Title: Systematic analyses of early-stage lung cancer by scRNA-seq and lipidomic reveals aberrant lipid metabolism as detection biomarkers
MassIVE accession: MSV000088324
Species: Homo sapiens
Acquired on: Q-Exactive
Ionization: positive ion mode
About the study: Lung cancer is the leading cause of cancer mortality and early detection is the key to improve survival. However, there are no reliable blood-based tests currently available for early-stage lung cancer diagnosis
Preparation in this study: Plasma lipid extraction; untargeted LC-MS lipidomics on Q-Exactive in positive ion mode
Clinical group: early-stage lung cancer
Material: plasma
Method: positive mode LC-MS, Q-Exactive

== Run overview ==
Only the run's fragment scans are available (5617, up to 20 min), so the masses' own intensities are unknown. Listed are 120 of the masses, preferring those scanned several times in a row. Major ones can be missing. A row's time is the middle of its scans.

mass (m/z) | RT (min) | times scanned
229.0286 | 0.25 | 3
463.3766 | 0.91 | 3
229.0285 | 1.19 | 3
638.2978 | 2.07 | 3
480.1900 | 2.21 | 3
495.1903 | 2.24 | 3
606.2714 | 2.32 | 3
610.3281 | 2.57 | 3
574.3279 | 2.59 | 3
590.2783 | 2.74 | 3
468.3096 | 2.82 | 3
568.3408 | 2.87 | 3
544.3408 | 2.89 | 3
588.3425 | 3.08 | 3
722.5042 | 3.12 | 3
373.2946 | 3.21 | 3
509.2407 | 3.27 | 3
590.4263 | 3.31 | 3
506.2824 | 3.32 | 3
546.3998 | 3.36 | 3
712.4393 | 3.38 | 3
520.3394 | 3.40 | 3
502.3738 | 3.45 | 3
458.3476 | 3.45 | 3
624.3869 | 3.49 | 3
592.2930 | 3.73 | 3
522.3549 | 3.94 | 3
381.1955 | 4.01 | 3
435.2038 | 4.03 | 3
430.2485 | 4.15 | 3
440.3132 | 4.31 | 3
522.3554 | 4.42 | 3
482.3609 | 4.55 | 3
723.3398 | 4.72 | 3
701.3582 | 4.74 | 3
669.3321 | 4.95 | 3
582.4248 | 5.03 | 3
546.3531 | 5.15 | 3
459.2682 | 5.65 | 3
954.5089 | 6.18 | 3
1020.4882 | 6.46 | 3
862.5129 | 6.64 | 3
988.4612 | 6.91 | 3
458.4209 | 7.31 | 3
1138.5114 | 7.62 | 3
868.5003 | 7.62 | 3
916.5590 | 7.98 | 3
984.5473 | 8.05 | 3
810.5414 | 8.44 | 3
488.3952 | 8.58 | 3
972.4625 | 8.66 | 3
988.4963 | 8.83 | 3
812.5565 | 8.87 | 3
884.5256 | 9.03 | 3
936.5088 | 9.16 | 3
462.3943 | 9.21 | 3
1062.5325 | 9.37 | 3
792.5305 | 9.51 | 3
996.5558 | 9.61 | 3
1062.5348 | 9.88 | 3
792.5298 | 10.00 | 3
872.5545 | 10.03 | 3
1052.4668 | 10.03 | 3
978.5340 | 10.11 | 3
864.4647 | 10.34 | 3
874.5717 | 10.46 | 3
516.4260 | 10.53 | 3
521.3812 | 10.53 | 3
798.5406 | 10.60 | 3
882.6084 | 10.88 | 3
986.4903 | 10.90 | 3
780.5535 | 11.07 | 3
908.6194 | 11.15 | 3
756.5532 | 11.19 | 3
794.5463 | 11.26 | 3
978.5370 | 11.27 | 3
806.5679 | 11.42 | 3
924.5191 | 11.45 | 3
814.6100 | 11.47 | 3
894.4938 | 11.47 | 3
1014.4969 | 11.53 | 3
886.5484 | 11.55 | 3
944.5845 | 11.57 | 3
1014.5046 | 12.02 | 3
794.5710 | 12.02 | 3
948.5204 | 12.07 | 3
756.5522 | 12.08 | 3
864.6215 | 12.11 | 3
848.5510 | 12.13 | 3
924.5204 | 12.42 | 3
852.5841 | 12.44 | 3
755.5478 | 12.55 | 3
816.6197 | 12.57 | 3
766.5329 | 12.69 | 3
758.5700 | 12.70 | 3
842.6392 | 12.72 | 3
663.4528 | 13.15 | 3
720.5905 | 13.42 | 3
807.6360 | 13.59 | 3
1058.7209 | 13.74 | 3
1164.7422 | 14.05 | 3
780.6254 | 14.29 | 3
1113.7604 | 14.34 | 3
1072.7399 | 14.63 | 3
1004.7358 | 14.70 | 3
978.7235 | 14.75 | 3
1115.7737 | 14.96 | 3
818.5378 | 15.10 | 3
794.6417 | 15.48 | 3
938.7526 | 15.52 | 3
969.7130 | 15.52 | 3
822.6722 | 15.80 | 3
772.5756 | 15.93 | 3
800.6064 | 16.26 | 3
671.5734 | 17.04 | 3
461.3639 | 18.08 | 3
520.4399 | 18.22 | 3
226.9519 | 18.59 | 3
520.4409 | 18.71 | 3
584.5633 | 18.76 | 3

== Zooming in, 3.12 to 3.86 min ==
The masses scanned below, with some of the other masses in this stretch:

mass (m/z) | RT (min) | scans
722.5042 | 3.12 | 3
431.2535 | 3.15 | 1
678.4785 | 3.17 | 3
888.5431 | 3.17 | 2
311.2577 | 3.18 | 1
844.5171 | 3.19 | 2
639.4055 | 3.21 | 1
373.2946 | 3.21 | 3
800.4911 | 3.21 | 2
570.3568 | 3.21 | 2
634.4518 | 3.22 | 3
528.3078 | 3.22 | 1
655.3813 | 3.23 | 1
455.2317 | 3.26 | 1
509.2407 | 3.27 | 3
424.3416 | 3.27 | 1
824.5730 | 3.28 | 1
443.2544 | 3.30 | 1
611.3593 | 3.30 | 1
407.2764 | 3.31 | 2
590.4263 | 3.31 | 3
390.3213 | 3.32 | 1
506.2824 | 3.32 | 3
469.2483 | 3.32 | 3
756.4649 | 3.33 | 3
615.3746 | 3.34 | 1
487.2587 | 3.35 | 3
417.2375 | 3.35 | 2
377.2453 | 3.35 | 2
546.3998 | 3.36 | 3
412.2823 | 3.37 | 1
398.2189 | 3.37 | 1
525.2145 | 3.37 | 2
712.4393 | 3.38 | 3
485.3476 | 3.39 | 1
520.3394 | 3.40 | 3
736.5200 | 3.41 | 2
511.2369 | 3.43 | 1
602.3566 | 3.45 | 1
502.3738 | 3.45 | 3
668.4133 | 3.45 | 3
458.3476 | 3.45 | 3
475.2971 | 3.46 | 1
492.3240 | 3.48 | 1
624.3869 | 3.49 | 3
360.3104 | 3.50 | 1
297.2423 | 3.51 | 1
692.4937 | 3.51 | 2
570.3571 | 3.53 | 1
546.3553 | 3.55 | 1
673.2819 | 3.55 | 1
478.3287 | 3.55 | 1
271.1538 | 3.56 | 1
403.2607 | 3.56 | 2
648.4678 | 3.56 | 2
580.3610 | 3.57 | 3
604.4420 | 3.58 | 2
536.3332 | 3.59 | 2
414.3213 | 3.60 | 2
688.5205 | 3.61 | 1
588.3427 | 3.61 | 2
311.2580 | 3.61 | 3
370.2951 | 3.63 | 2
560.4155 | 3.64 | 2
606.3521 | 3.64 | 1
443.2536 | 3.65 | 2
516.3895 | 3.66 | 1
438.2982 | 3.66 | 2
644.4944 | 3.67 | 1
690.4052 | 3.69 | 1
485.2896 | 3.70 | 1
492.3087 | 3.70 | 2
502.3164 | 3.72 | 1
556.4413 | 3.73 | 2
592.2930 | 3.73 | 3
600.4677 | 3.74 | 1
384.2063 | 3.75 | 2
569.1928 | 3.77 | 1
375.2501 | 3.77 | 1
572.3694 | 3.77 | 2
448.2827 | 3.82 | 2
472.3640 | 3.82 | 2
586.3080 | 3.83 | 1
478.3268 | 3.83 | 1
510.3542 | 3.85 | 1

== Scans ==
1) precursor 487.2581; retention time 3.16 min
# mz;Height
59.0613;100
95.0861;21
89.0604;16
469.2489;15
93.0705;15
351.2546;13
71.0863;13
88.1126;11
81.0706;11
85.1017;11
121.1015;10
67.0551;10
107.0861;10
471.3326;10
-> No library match. Formula: undetermined. Neutral losses: H2O to 469.2489. Fragments with one fitting formula: 121.1015 C9H13+, 107.0861 C8H11+, 95.0861 C7H11+, 93.0705 C7H9+, 89.0604 C4H9O2+, 88.1126 C5H14N+, 85.1017 C6H13+, 81.0706 C6H9+, 71.0863 C5H11+, 67.0551 C5H7+, 59.0613 C2H7N2+.

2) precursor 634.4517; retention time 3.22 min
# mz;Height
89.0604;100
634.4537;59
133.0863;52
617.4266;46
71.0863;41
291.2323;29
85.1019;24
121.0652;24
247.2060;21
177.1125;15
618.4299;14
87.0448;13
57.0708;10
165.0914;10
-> Neutral formula C33H60O10 ([M+NH4]+); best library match Nonoxynol-9, SMILES CCCCCCCCCc1ccc(OCCOCCOCCOCCOCCOCCOCCOCCOCCO)cc1. A positional isomer or stereoisomer could give the same spectrum. (Benzenoids > Phenol ethers).
Annotated peaks:
m/z 634.4537 C33H64NO10+ precursor
m/z 617.4266 C33H61O10+ (NH3 lost)
m/z 291.2323 C19H31O2+
m/z 247.2060 C17H27O+
m/z 177.1125 C8H17O4+
m/z 165.0914 C10H13O2+
m/z 133.0863 C6H13O3+
m/z 121.0652 C8H9O+
m/z 89.0604 C4H9O2+
m/z 87.0448 C4H7O2+
m/z 85.1019 C6H13+
m/z 71.0863 C5H11+
m/z 57.0708 C4H9+

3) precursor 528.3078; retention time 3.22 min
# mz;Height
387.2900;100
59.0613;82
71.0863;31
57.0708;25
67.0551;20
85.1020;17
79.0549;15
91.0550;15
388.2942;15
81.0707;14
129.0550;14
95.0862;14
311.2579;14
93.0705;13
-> LPE 22:5, C27H46NO7P, [M+H]+; lysophosphatidylethanolamine by its class-specific fragments. Double-bond position and branching are not determined.
Annotated peaks:
m/z 387.2900 C25H39O3+
m/z 311.2579 C19H35O3+
m/z 129.0550 C6H9O3+
m/z 95.0862 C7H11+
m/z 93.0705 C7H9+
m/z 91.0550 C7H7+
m/z 85.1020 C6H13+
m/z 81.0707 C6H9+
m/z 79.0549 C6H7+
m/z 71.0863 C5H11+
m/z 67.0551 C5H7+
m/z 57.0708 C4H9+

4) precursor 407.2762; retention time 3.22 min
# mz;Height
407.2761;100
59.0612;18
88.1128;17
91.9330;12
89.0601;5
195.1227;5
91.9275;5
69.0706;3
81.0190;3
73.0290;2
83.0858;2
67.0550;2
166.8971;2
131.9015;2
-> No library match. Formula: undetermined. Fragments with one fitting formula: 89.0601 C4H9O2+, 88.1128 C5H14N+, 83.0858 C6H11+, 73.0290 C3H5O2+, 69.0706 C5H9+, 67.0550 C5H7+, 59.0612 C2H7N2+.

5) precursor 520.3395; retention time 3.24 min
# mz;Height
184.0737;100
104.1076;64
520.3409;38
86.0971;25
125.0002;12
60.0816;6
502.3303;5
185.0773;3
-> Fragments are those of a lysophosphatidylcholine. Mass fits LPC 18:2, C26H50NO7P, as [M+H]+.
Annotated peaks:
m/z 520.3409 C26H51NO7P+ precursor
m/z 502.3303 C26H49NO6P+ (H2O lost)
m/z 125.0002 C2H6O4P+
m/z 104.1076 C5H14NO+
m/z 86.0971 C5H12N+
m/z 60.0816 C3H10N+

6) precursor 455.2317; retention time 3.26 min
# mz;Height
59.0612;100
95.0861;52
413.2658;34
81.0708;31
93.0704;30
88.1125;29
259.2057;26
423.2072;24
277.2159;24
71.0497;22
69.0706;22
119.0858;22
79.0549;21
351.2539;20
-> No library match. Formula: undetermined. Neutral losses: CH4O to 423.2072. Fragments with one fitting formula: 119.0858 C9H11+, 95.0861 C7H11+, 93.0704 C7H9+, 88.1125 C5H14N+, 81.0708 C6H9+, 79.0549 C6H7+, 69.0706 C5H9+, 59.0612 C2H7N2+.

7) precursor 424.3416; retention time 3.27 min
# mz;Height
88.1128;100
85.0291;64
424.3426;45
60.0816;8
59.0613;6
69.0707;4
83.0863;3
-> Ion formula C25H46NO4+; adduct and structure open. Likely class: Fatty Acyls.
Annotated peaks:
m/z 424.3426 C25H46NO4+ precursor
m/z 88.1128 C5H14N+
m/z 85.0291 C4H5O2+
m/z 69.0707 C5H9+
m/z 60.0816 C3H10N+

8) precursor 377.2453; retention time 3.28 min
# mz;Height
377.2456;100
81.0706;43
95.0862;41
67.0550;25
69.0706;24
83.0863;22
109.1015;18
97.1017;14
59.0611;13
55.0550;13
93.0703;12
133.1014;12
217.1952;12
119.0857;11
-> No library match. Formula candidates: C19H38O5P+ 0.18; C26H33O2+ 0.13; C21H33N2O4+ 0.12. Fragments with one fitting formula: 133.1014 C10H13+, 119.0857 C9H11+, 109.1015 C8H13+, 97.1017 C7H13+, 95.0862 C7H11+, 93.0703 C7H9+, 83.0863 C6H11+, 81.0706 C6H9+, 69.0706 C5H9+, 67.0550 C5H7+, 59.0611 C2H7N2+, 55.0550 C4H7+.

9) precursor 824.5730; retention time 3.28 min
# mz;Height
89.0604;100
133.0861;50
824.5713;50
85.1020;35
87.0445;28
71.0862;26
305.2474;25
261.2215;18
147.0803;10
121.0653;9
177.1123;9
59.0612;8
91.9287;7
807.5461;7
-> Ion C42H82NO14+, likely [M+NH4]+ of C42H78O14; structure open.
Annotated peaks:
m/z 824.5713 C42H82NO14+ precursor
m/z 807.5461 C42H79O14+ (NH3 lost)
m/z 305.2474 C20H33O2+
m/z 261.2215 C18H29O+
m/z 177.1123 C8H17O4+
m/z 147.0803 C10H11O+
m/z 133.0861 C6H13O3+
m/z 121.0653 C8H9O+
m/z 89.0604 C4H9O2+
m/z 87.0445 C4H7O2+
m/z 85.1020 C6H13+
m/z 71.0862 C5H11+
Ranked candidates for C42H78O14 [M+NH4]+:
CCCCCCCCCCc1ccc(OCCOCCOCCOCCOCCOCCOCCOCCOCCOCCOCCOCCOCCO)cc1 (in silico): 13%
none of these: 87%

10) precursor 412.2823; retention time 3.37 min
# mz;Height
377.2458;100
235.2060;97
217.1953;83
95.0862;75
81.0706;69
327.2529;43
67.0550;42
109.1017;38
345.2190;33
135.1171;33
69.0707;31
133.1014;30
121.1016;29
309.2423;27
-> Tentative composition C26H38NO3+. The call may need more than this one scan.
Annotated peaks:
m/z 309.2423 C19H33O3+
m/z 235.2060 C16H27O+
m/z 217.1953 C16H25+
m/z 135.1171 C10H15+
m/z 133.1014 C10H13+
m/z 121.1016 C9H13+
m/z 109.1017 C8H13+
m/z 95.0862 C7H11+
m/z 81.0706 C6H9+
m/z 69.0707 C5H9+
m/z 67.0550 C5H7+

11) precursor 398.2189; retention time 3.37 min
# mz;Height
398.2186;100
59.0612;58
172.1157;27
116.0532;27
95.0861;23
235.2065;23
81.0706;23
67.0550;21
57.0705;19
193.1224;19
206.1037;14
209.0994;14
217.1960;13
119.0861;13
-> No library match. Formula: undetermined. Fragments with one fitting formula: 119.0861 C9H11+, 95.0861 C7H11+, 81.0706 C6H9+, 67.0550 C5H7+, 59.0612 C2H7N2+, 57.0705 C4H9+.

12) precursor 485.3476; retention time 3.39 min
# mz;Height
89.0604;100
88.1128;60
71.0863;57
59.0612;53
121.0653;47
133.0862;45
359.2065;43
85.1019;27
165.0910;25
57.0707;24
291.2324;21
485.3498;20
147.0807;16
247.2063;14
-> Tentatively CCCCCCC(C)(C)c1ccc(OCCOCCOCCOCCOCCOCCO)cc1 or a related isomer (C27H48O7, [M+H]+). Likely class: Benzene and substituted derivatives.
Annotated peaks:
m/z 485.3498 C27H49O7+ precursor
m/z 359.2065 C18H31O7+
m/z 291.2324 C19H31O2+
m/z 247.2063 C17H27O+
m/z 165.0910 C10H13O2+
m/z 147.0807 C10H11O+
m/z 121.0653 C8H9O+
m/z 85.1019 C6H13+
m/z 71.0863 C5H11+
m/z 57.0707 C4H9+
Ranked candidates for C27H48O7 [M+H]+:
CCCCCCC(C)(C)c1ccc(OCCOCCOCCOCCOCCOCCO)cc1: 14%
CCCCCCCCCc1ccc(OCCOCCOCCOCCOCCOCCO)cc1: 12%
none of these: 74%

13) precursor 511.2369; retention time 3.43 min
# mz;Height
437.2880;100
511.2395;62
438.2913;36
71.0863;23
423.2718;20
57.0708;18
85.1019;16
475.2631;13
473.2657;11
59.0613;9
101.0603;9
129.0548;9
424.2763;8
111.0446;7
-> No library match. Formula: undetermined. Neutral losses: HCl to 475.2631. Fragments with one fitting formula: 85.1019 C6H13+, 71.0863 C5H11+, 59.0613 C2H7N2+, 57.0708 C4H9+.

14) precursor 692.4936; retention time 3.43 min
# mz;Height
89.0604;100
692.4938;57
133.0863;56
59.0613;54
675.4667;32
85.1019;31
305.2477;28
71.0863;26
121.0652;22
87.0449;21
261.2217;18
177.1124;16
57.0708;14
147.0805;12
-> Ion C36H70NO11+, likely [M+NH4]+ of C36H66O11; structure open. Likely class: Phenol ethers.
Annotated peaks:
m/z 692.4938 C36H70NO11+ precursor
m/z 675.4667 C36H67O11+ (NH3 lost)
m/z 305.2477 C20H33O2+
m/z 261.2217 C18H29O+
m/z 177.1124 C8H17O4+
m/z 147.0805 C10H11O+
m/z 133.0863 C6H13O3+
m/z 121.0652 C8H9O+
m/z 89.0604 C4H9O2+
m/z 87.0449 C4H7O2+
m/z 85.1019 C6H13+
m/z 71.0863 C5H11+
m/z 57.0708 C4H9+
Ranked candidates for C36H66O11 [M+NH4]+:
CCCCCCCCCCc1ccc(OCCOCCOCCOCCOCCOCCOCCOCCOCCOCCO)cc1 (in silico): 11%
CCCCCCCCCCc1ccccc1OCCOCCOCCOCCOCCOCCOCCOCCOCCOCCO: 7%
none of these: 82%

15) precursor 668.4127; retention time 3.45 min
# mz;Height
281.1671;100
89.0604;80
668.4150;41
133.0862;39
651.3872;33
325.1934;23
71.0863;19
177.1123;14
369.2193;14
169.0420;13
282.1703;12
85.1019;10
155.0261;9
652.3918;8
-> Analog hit: Nonoxynol-9 | CCCCCCCCCc1ccc(OCCOCCOCCOCCOCCOCCOCCOCCOCCO)cc1 | [M+NH4]+ | delta +33.9610 | +Cl -H. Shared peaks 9, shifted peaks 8. So [M+NH4]+ of C33H59ClO10. The scaffold is a hypothesis.
Annotated peaks:
m/z 668.4150 C33H63ClNO10+ precursor
m/z 651.3872 C33H60ClO10+ (NH3 lost)
m/z 325.1934 C19H30ClO2+
m/z 281.1671 C17H26ClO+
m/z 177.1123 C8H17O4+
m/z 169.0420 C9H10ClO+
m/z 155.0261 C8H8ClO+
m/z 133.0862 C6H13O3+
m/z 89.0604 C4H9O2+
m/z 85.1019 C6H13+
m/z 71.0863 C5H11+

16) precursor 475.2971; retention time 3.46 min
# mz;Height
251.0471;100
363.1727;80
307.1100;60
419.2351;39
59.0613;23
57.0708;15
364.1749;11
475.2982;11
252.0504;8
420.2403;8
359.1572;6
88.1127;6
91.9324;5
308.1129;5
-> Ion C28H44O4P+, likely [M+H]+ of C28H43O4P; structure open.
Annotated peaks:
m/z 475.2982 C28H44O4P+ precursor
m/z 419.2351 C24H36O4P+ (C4H8 lost)
m/z 363.1727 C20H28O4P+
m/z 307.1100 C16H20O4P+
m/z 251.0471 C12H12O4P+
m/z 57.0708 C4H9+
Ranked candidates for C28H43O4P [M+H]+:
bis(2,4-ditert-butylphenyl) hydrogen phosphate, CC(C)(C)c1ccc(OP(=O)(O)Oc2ccc(C(C)(C)C)cc2C(C)(C)C)c(C(C)(C)C)c1: 49%
bis(3,5-ditert-butylphenyl) hydrogen phosphate, CC(C)(C)c1cc(OP(=O)(O)Oc2cc(C(C)(C)C)cc(C(C)(C)C)c2)cc(C(C)(C)C)c1: 4%
CC(C)(C)CC(C)(C)c1ccc(OP(=O)(O)Oc2ccc(C(C)(C)CC(C)(C)C)cc2)cc1: 4%
bis(2,6-ditert-butylphenyl) hydrogen phosphate, CC(C)(C)c1cccc(C(C)(C)C)c1OP(=O)(O)Oc1c(C(C)(C)C)cccc1C(C)(C)C: 3%
none of these: 40%

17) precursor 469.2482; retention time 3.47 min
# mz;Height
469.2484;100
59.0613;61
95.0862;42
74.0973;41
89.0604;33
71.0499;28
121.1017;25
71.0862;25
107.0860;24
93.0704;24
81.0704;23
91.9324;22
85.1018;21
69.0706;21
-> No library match. Formula: undetermined. Fragments with one fitting formula: 121.1017 C9H13+, 107.0860 C8H11+, 95.0862 C7H11+, 93.0704 C7H9+, 89.0604 C4H9O2+, 85.1018 C6H13+, 81.0704 C6H9+, 74.0973 C4H12N+, 71.0862 C5H11+, 71.0499 C4H7O+, 69.0706 C5H9+, 59.0613 C2H7N2+.

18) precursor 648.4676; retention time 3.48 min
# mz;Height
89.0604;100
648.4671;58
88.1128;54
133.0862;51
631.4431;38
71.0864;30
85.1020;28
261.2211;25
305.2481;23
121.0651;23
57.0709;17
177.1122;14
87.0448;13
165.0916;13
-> Ion formula C34H66NO10+; adduct and structure open. Likely class: Phenol ethers.
Annotated peaks:
m/z 648.4671 C34H66NO10+ precursor
m/z 631.4431 C34H63O10+ (NH3 lost)
m/z 305.2481 C20H33O2+
m/z 261.2211 C18H29O+
m/z 165.0916 C10H13O2+
m/z 121.0651 C8H9O+
m/z 87.0448 C4H7O2+
m/z 85.1020 C6H13+
m/z 71.0864 C5H11+
m/z 57.0709 C4H9+

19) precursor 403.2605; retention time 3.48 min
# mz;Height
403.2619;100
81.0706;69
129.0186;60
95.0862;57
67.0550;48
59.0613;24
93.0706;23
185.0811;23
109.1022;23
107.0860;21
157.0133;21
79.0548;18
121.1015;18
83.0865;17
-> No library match. Formula candidates: C23H35N2O4+ 0.24. Fragments with one fitting formula: 121.1015 C9H13+, 109.1022 C8H13+, 107.0860 C8H11+, 95.0862 C7H11+, 93.0706 C7H9+, 83.0865 C6H11+, 81.0706 C6H9+, 79.0548 C6H7+, 67.0550 C5H7+, 59.0613 C2H7N2+.

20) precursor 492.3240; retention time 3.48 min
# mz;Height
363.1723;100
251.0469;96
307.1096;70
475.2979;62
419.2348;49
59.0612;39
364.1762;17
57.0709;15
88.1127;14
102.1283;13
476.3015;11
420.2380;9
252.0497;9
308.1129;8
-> Elutes with scan 16, and together they fit one molecule, C28H43O4P, as [M+H]+ there and [M+NH4]+ here. Tentatively bis(2,4-ditert-butylphenyl) hydrogen phosphate, CC(C)(C)c1ccc(OP(=O)(O)Oc2ccc(C(C)(C)C)cc2C(C)(C)C)c(C(C)(C)C)c1 (C28H43O4P, [M+NH4]+). Likely class: Organic phosphoric acids and derivatives.
Annotated peaks:
m/z 475.2979 C28H44O4P+ (NH3 lost)
m/z 419.2348 C24H36O4P+ (C4H11N lost)
m/z 363.1723 C20H28O4P+
m/z 307.1096 C16H20O4P+
m/z 251.0469 C12H12O4P+
m/z 57.0709 C4H9+
Ranked candidates for C28H43O4P [M+NH4]+:
bis(2,4-ditert-butylphenyl) hydrogen phosphate, CC(C)(C)c1ccc(OP(=O)(O)Oc2ccc(C(C)(C)C)cc2C(C)(C)C)c(C(C)(C)C)c1: 62%
bis(2,6-ditert-butylphenyl) hydrogen phosphate, CC(C)(C)c1cccc(C(C)(C)C)c1OP(=O)(O)Oc1c(C(C)(C)C)cccc1C(C)(C)C: 4%
bis(3,5-ditert-butylphenyl) hydrogen phosphate, CC(C)(C)c1cc(OP(=O)(O)Oc2cc(C(C)(C)C)cc(C(C)(C)C)c2)cc(C(C)(C)C)c1: 3%
none of these: 31%

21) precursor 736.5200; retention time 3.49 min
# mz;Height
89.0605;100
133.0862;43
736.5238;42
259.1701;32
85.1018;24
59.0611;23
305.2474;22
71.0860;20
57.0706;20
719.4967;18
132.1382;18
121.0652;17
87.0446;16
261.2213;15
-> Ion C38H74NO12+, likely [M+NH4]+ of C38H70O12; structure open. Likely class: Phenol ethers.
Annotated peaks:
m/z 736.5238 C38H74NO12+ precursor
m/z 719.4967 C38H71O12+ (NH3 lost)
m/z 305.2474 C20H33O2+
m/z 261.2213 C18H29O+
m/z 259.1701 C17H23O2+
m/z 133.0862 C6H13O3+
m/z 121.0652 C8H9O+
m/z 89.0605 C4H9O2+
m/z 87.0446 C4H7O2+
m/z 85.1018 C6H13+
m/z 71.0860 C5H11+
m/z 57.0706 C4H9+
Ranked candidates for C38H70O12 [M+NH4]+:
CCCCCCCCCCc1ccc(OCCOCCOCCOCCOCCOCCOCCOCCOCCOCCOCCO)cc1 (in silico): 16%
none of these: 84%

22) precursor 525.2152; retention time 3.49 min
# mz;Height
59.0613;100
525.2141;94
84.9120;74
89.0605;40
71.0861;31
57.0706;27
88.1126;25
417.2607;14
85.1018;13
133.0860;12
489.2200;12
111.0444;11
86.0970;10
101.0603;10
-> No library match. Formula: undetermined. Fragments with one fitting formula: 89.0605 C4H9O2+, 88.1126 C5H14N+, 86.0970 C5H12N+, 85.1018 C6H13+, 71.0861 C5H11+, 59.0613 C2H7N2+, 57.0706 C4H9+.

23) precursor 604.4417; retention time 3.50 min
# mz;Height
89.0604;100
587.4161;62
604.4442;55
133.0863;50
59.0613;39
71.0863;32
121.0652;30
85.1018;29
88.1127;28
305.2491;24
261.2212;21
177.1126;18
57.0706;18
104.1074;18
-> Ion formula C32H62NO9+; adduct and structure open.
Annotated peaks:
m/z 604.4442 C32H62NO9+ precursor
m/z 587.4161 C32H59O9+ (NH3 lost)
m/z 305.2491 C20H33O2+
m/z 261.2212 C18H29O+
m/z 121.0652 C8H9O+
m/z 85.1018 C6H13+
m/z 71.0863 C5H11+
m/z 57.0706 C4H9+

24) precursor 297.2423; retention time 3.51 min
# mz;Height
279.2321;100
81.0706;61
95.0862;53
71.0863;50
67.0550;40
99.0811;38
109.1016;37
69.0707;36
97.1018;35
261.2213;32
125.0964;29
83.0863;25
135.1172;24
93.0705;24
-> Ion formula C18H33O3+; adduct and structure open.
Annotated peaks:
m/z 279.2321 C18H31O2+ (H2O lost)
m/z 261.2213 C18H29O+ (2 H2O lost)
m/z 135.1172 C10H15+
m/z 125.0964 C8H13O+
m/z 109.1016 C8H13+
m/z 99.0811 C6H11O+
m/z 97.1018 C7H13+
m/z 95.0862 C7H11+
m/z 93.0705 C7H9+
m/z 83.0863 C6H11+
m/z 81.0706 C6H9+
m/z 71.0863 C5H11+
m/z 69.0707 C5H9+
m/z 67.0550 C5H7+

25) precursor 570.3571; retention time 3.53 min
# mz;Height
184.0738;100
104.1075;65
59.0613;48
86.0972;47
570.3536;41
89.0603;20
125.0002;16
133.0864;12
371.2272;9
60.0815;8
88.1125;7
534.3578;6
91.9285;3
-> Level 3: LPC 22:5 | C30H52NO7P | [M+H]+. Double-bond position and branching are not determined.
Annotated peaks:
m/z 570.3536 C30H53NO7P+ precursor
m/z 125.0002 C2H6O4P+
m/z 104.1075 C5H14NO+
m/z 88.1125 C5H14N+
m/z 86.0972 C5H12N+
m/z 60.0815 C3H10N+

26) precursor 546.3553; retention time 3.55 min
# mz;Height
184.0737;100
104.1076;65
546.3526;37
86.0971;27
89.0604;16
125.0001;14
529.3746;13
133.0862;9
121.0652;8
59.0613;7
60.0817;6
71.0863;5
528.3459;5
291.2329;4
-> Lipid: LPC 20:3 (C28H52NO7P, [M+H]+). The chain is known only by its carbons and double bonds.
Annotated peaks:
m/z 546.3526 C28H53NO7P+ precursor
m/z 528.3459 C28H51NO6P+ (H2O lost)
m/z 291.2329 C19H31O2+
m/z 125.0001 C2H6O4P+
m/z 121.0652 C8H9O+
m/z 104.1076 C5H14NO+
m/z 86.0971 C5H12N+
m/z 71.0863 C5H11+
m/z 60.0817 C3H10N+

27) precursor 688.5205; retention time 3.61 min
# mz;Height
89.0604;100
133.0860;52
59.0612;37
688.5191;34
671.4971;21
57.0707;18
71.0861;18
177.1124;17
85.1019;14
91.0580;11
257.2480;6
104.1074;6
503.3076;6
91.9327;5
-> Ion C34H74NO12+, likely [M+NH4]+ of C34H70O12; structure open. Likely class: Organooxygen compounds.
Annotated peaks:
m/z 688.5191 C34H74NO12+ precursor
m/z 671.4971 C34H71O12+ (NH3 lost)
m/z 503.3076 C22H47O12+
m/z 257.2480 C16H33O2+
m/z 177.1124 C8H17O4+
m/z 133.0860 C6H13O3+
m/z 89.0604 C4H9O2+
m/z 85.1019 C6H13+
m/z 71.0861 C5H11+
m/z 57.0707 C4H9+
Ranked candidates for C34H70O12 [M+NH4]+:
CCCCCCCCCCCCOCCOCCOCCOCCOCCOCCOCCOCCOCCOCCOCCO: 45%
none of these: 55%

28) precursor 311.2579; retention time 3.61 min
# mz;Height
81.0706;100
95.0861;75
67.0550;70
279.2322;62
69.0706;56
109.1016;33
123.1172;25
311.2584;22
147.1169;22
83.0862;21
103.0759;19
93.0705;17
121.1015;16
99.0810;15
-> Ion formula C19H35O3+; adduct and structure open.
Annotated peaks:
m/z 311.2584 C19H35O3+ precursor
m/z 279.2322 C18H31O2+ (CH4O lost)
m/z 147.1169 C11H15+
m/z 123.1172 C9H15+
m/z 121.1015 C9H13+
m/z 109.1016 C8H13+
m/z 103.0759 C5H11O2+
m/z 99.0810 C6H11O+
m/z 95.0861 C7H11+
m/z 93.0705 C7H9+
m/z 83.0862 C6H11+
m/z 81.0706 C6H9+
m/z 69.0706 C5H9+
m/z 67.0550 C5H7+

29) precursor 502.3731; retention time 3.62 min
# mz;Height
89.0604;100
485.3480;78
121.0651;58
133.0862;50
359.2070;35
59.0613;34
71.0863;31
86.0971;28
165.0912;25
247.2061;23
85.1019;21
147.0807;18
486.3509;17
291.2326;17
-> This mass peaks at the same time as that of scan 12, and the two masses fit one molecule, C27H48O7, as [M+H]+ there and [M+NH4]+ here. That would make the ion C27H52NO7+.
Annotated peaks:
m/z 485.3480 C27H49O7+ (NH3 lost)
m/z 359.2070 C18H31O7+
m/z 247.2061 C17H27O+
m/z 165.0912 C10H13O2+
m/z 147.0807 C10H11O+
m/z 121.0651 C8H9O+
m/z 85.1019 C6H13+
m/z 71.0863 C5H11+

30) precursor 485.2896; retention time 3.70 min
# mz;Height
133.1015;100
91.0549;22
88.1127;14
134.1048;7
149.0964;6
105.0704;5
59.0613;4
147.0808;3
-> Likely CCCc1ccc(C2OC(C(O)CO)C3OC(c4ccc(CCC)cc4)OC(CCC)C3O2)cc1 (C29H40O6, [M+H]+). Likely class: Benzene and substituted derivatives.
Annotated peaks:
m/z 149.0964 C10H13O+
m/z 133.1015 C10H13+
m/z 105.0704 C8H9+
m/z 91.0549 C7H7+ benzyl/tropylium
Ranked candidates for C29H40O6 [M+H]+:
CCCc1ccc(C2OC(C(O)CO)C3OC(c4ccc(CCC)cc4)OC(CCC)C3O2)cc1: 74%
none of these: 26%

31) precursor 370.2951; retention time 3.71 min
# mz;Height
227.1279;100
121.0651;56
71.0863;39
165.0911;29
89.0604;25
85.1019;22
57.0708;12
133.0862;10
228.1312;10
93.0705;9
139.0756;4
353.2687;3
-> Ion C21H40NO4+, likely [M+NH4]+ of C21H36O4; structure open. Likely class: Phenol ethers.
Annotated peaks:
m/z 227.1279 C12H19O4+
m/z 165.0911 C10H13O2+
m/z 121.0651 C8H9O+
m/z 93.0705 C7H9+
m/z 85.1019 C6H13+
m/z 71.0863 C5H11+
m/z 57.0708 C4H9+
Ranked candidates for C21H36O4 [M+NH4]+:
CCCCCCC(C)(C)c1ccc(OCCOCCOCCO)cc1: 29%
none of these: 71%

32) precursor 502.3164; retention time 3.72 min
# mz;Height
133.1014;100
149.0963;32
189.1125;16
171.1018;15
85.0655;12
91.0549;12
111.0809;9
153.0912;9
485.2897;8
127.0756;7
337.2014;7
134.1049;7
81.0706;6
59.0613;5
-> Comes out with scan 30, and together they fit one molecule, C29H40O6, as [M+H]+ there and [M+NH4]+ here. [M+NH4]+ of C29H40O6; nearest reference c1cc(CCC)ccc1C1OC(CCC)C2OC(c3ccc(CCC)cc3)OC(C(O)CO)C2O1, or a close isomer. (Benzenoids / Benzene and substituted derivatives).
Annotated peaks:
m/z 485.2897 C29H41O6+ (NH3 lost)
m/z 189.1125 C9H17O4+
m/z 171.1018 C9H15O3+
m/z 153.0912 C9H13O2+
m/z 149.0963 C10H13O+
m/z 133.1014 C10H13+
m/z 91.0549 C7H7+
m/z 85.0655 C5H9O+

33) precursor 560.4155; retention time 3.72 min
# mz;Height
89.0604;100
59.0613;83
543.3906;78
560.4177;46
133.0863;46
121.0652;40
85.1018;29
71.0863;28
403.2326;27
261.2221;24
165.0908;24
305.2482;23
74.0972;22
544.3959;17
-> Ion formula C30H58NO8+; adduct and structure open.
Annotated peaks:
m/z 560.4177 C30H58NO8+ precursor
m/z 543.3906 C30H55O8+ (NH3 lost)
m/z 403.2326 C20H35O8+
m/z 305.2482 C20H33O2+
m/z 261.2221 C18H29O+
m/z 165.0908 C10H13O2+
m/z 121.0652 C8H9O+
m/z 85.1018 C6H13+
m/z 71.0863 C5H11+

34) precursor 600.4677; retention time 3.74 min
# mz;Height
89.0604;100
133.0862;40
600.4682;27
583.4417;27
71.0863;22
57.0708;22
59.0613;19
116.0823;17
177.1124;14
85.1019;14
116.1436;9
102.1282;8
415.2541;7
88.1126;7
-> Ion formula C30H66NO10+; adduct and structure open. Likely class: Organooxygen compounds.
Annotated peaks:
m/z 600.4682 C30H66NO10+ precursor
m/z 583.4417 C30H63O10+ (NH3 lost)
m/z 415.2541 C18H39O10+
m/z 177.1124 C8H17O4+
m/z 133.0862 C6H13O3+
m/z 89.0604 C4H9O2+
m/z 85.1019 C6H13+
m/z 71.0863 C5H11+
m/z 57.0708 C4H9+

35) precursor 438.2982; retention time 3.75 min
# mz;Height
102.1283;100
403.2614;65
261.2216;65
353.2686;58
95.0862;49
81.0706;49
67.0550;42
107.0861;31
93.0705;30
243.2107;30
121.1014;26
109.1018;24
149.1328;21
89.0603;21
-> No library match. Formula candidates: C21H45NO6P+ 0.33. Neutral losses: H2O + NH3 to 403.2614. Fragments with one fitting formula: 149.1328 C11H17+, 121.1014 C9H13+, 109.1018 C8H13+, 107.0861 C8H11+, 102.1283 C6H16N+, 95.0862 C7H11+, 93.0705 C7H9+, 89.0603 C4H9O2+, 81.0706 C6H9+, 67.0550 C5H7+.

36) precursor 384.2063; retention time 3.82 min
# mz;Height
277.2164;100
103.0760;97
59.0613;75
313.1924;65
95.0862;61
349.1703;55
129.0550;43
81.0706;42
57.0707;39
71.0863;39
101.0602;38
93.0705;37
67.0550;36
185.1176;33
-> Tentative composition C18H36Cl2NO3+.
Annotated peaks:
m/z 349.1703 C18H31Cl2O2+ (H2O + NH3 lost)
m/z 185.1176 C10H17O3+
m/z 129.0550 C6H9O3+
m/z 103.0760 C5H11O2+
m/z 101.0602 C5H9O2+
m/z 95.0862 C7H11+
m/z 93.0705 C7H9+
m/z 81.0706 C6H9+
m/z 71.0863 C5H11+
m/z 67.0550 C5H7+
m/z 57.0707 C4H9+

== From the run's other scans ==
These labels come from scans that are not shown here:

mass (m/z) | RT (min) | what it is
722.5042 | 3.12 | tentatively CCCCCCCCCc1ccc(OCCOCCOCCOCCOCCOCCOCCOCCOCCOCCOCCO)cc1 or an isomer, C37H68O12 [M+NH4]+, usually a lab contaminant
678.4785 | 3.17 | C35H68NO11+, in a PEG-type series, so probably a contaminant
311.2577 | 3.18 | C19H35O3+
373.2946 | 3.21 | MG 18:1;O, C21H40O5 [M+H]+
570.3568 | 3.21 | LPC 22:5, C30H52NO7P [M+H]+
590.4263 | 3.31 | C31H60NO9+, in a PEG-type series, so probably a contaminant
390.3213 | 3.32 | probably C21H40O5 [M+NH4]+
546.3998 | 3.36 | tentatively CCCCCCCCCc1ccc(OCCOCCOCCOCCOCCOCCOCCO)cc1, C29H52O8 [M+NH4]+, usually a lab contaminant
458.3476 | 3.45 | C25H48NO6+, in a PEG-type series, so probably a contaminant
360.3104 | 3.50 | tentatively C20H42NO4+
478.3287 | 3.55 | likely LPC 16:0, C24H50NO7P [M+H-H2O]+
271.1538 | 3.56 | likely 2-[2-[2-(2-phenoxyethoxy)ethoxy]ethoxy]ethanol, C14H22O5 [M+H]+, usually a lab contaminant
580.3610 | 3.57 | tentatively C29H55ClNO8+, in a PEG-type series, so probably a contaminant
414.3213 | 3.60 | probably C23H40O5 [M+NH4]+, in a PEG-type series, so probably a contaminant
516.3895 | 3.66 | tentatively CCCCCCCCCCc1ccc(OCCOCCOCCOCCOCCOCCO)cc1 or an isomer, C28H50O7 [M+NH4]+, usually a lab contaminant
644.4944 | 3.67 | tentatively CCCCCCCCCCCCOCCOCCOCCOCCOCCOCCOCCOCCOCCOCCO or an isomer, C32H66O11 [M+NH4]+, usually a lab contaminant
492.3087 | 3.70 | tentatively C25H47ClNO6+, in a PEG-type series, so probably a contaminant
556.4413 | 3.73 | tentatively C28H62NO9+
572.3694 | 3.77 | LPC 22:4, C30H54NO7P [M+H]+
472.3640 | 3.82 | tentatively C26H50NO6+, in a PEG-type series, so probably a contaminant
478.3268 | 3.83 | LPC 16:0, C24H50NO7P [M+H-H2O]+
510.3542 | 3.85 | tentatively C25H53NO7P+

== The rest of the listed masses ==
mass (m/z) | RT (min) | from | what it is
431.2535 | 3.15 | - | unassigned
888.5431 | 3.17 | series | likely a PEG-type polymer or detergent, in a series 44.026 Da apart in neutral mass
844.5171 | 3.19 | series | likely a PEG-type polymer or detergent, in a series 44.026 Da apart in neutral mass
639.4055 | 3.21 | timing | probably [M+Na]+ of the molecule that gives 634.4518 (putatively Nonoxynol-9), usually a lab contaminant
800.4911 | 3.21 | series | likely a PEG-type polymer or detergent, in a series 44.026 Da apart in neutral mass
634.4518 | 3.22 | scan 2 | putatively Nonoxynol-9, C33H60O10 [M+NH4]+, usually a lab contaminant
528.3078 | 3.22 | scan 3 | LPE 22:5, C27H46NO7P [M+H]+
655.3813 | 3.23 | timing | probably [M+K]+ of the molecule that gives 634.4518 (putatively Nonoxynol-9), usually a lab contaminant
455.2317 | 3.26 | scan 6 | unassigned
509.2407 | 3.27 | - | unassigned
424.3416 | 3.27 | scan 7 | C25H46NO4+
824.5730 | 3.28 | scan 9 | probably C42H78O14 [M+NH4]+
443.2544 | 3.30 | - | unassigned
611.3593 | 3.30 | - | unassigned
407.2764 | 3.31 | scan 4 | unassigned
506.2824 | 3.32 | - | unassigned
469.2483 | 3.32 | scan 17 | unassigned
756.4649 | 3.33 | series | likely a PEG-type polymer or detergent, in a series 44.026 Da apart in neutral mass
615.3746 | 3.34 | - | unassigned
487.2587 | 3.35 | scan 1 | unassigned
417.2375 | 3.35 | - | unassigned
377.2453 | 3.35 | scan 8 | unassigned
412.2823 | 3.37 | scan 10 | tentatively C26H38NO3+
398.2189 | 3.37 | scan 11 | unassigned
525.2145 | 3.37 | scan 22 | unassigned
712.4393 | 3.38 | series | likely a PEG-type polymer or detergent, in a series 44.026 Da apart in neutral mass
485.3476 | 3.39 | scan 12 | tentatively CCCCCCC(C)(C)c1ccc(OCCOCCOCCOCCOCCOCCO)cc1 or an isomer, C27H48O7 [M+H]+, usually a lab contaminant
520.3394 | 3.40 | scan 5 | LPC 18:2, C26H50NO7P [M+H]+
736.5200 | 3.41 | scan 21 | probably C38H70O12 [M+NH4]+, in a PEG-type series, so probably a contaminant
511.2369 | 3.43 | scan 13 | unassigned
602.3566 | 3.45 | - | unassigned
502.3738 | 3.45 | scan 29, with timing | probably [M+NH4]+ of the molecule that gives 485.3476 (tentatively CCCCCCC(C)(C)c1ccc(OCCOCCOCCOCCOCCOCCO)cc1 or an isomer), usually a lab contaminant
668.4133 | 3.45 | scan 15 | probably C33H59ClO10 [M+NH4]+, in a PEG-type series, so probably a contaminant
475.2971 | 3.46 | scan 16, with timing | probably [M+H]+ of the molecule that gives 492.3240 (C28H43O4P), usually a lab contaminant
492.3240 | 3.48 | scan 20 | tentatively bis(2,4-ditert-butylphenyl) hydrogen phosphate, C28H43O4P [M+NH4]+, usually a lab contaminant
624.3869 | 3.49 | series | likely a PEG-type polymer or detergent, in a series 44.026 Da apart in neutral mass
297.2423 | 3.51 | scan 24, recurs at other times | C18H33O3+ (perhaps background, or a peak's tail)
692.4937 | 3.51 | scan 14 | probably C36H66O11 [M+NH4]+, in a PEG-type series, so probably a contaminant
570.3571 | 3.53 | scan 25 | LPC 22:5, C30H52NO7P [M+H]+
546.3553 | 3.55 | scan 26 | LPC 20:3, C28H52NO7P [M+H]+
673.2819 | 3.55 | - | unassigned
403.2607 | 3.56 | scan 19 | unassigned
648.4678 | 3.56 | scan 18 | C34H66NO10+, in a PEG-type series, so probably a contaminant
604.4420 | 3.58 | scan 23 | C32H62NO9+, in a PEG-type series, so probably a contaminant
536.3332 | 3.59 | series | likely a PEG-type polymer or detergent, in a series 44.026 Da apart in neutral mass
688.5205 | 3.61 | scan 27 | probably C34H70O12 [M+NH4]+
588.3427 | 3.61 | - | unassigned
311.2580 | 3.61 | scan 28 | C19H35O3+
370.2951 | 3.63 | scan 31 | probably C21H36O4 [M+NH4]+, in a PEG-type series, so probably a contaminant
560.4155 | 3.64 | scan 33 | C30H58NO8+, in a PEG-type series, so probably a contaminant
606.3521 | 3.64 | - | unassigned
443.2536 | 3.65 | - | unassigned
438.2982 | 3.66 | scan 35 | unassigned
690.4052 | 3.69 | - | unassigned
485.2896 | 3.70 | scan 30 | likely CCCc1ccc(C2OC(C(O)CO)C3OC(c4ccc(CCC)cc4)OC(CCC)C3O2)cc1, C29H40O6 [M+H]+
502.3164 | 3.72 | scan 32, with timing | probably [M+NH4]+ of the molecule that gives 485.2896 (C29H40O6)
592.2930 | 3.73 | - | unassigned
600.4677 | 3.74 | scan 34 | C30H66NO10+
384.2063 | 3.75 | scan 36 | tentatively C18H36Cl2NO3+
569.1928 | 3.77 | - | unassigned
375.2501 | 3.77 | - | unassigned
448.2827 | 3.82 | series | likely a PEG-type polymer or detergent, in a series 44.026 Da apart in neutral mass
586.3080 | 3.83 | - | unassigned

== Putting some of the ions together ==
- At 3.22 min, 3 masses probably come from one molecule, putatively Nonoxynol-9 (C33H60O10), usually a lab contaminant: 634.4518 [M+NH4]+, 639.4055 [M+Na]+ and 655.3813 [M+K]+.
- At 3.39 min, 2 masses probably come from one molecule, tentatively CCCCCCC(C)(C)c1ccc(OCCOCCOCCOCCOCCOCCO)cc1 or an isomer (C27H48O7), usually a lab contaminant: 485.3476 [M+H]+ and 502.3738 [M+NH4]+.
- At 3.48 min, 2 masses probably come from one molecule, tentatively bis(2,4-ditert-butylphenyl) hydrogen phosphate (C28H43O4P), usually a lab contaminant: 492.3240 [M+NH4]+ and 475.2971 [M+H]+.
- At 3.70 min, 2 masses probably come from one molecule, likely CCCc1ccc(C2OC(C(O)CO)C3OC(c4ccc(CCC)cc4)OC(CCC)C3O2)cc1 (C29H40O6): 485.2896 [M+H]+ and 502.3164 [M+NH4]+.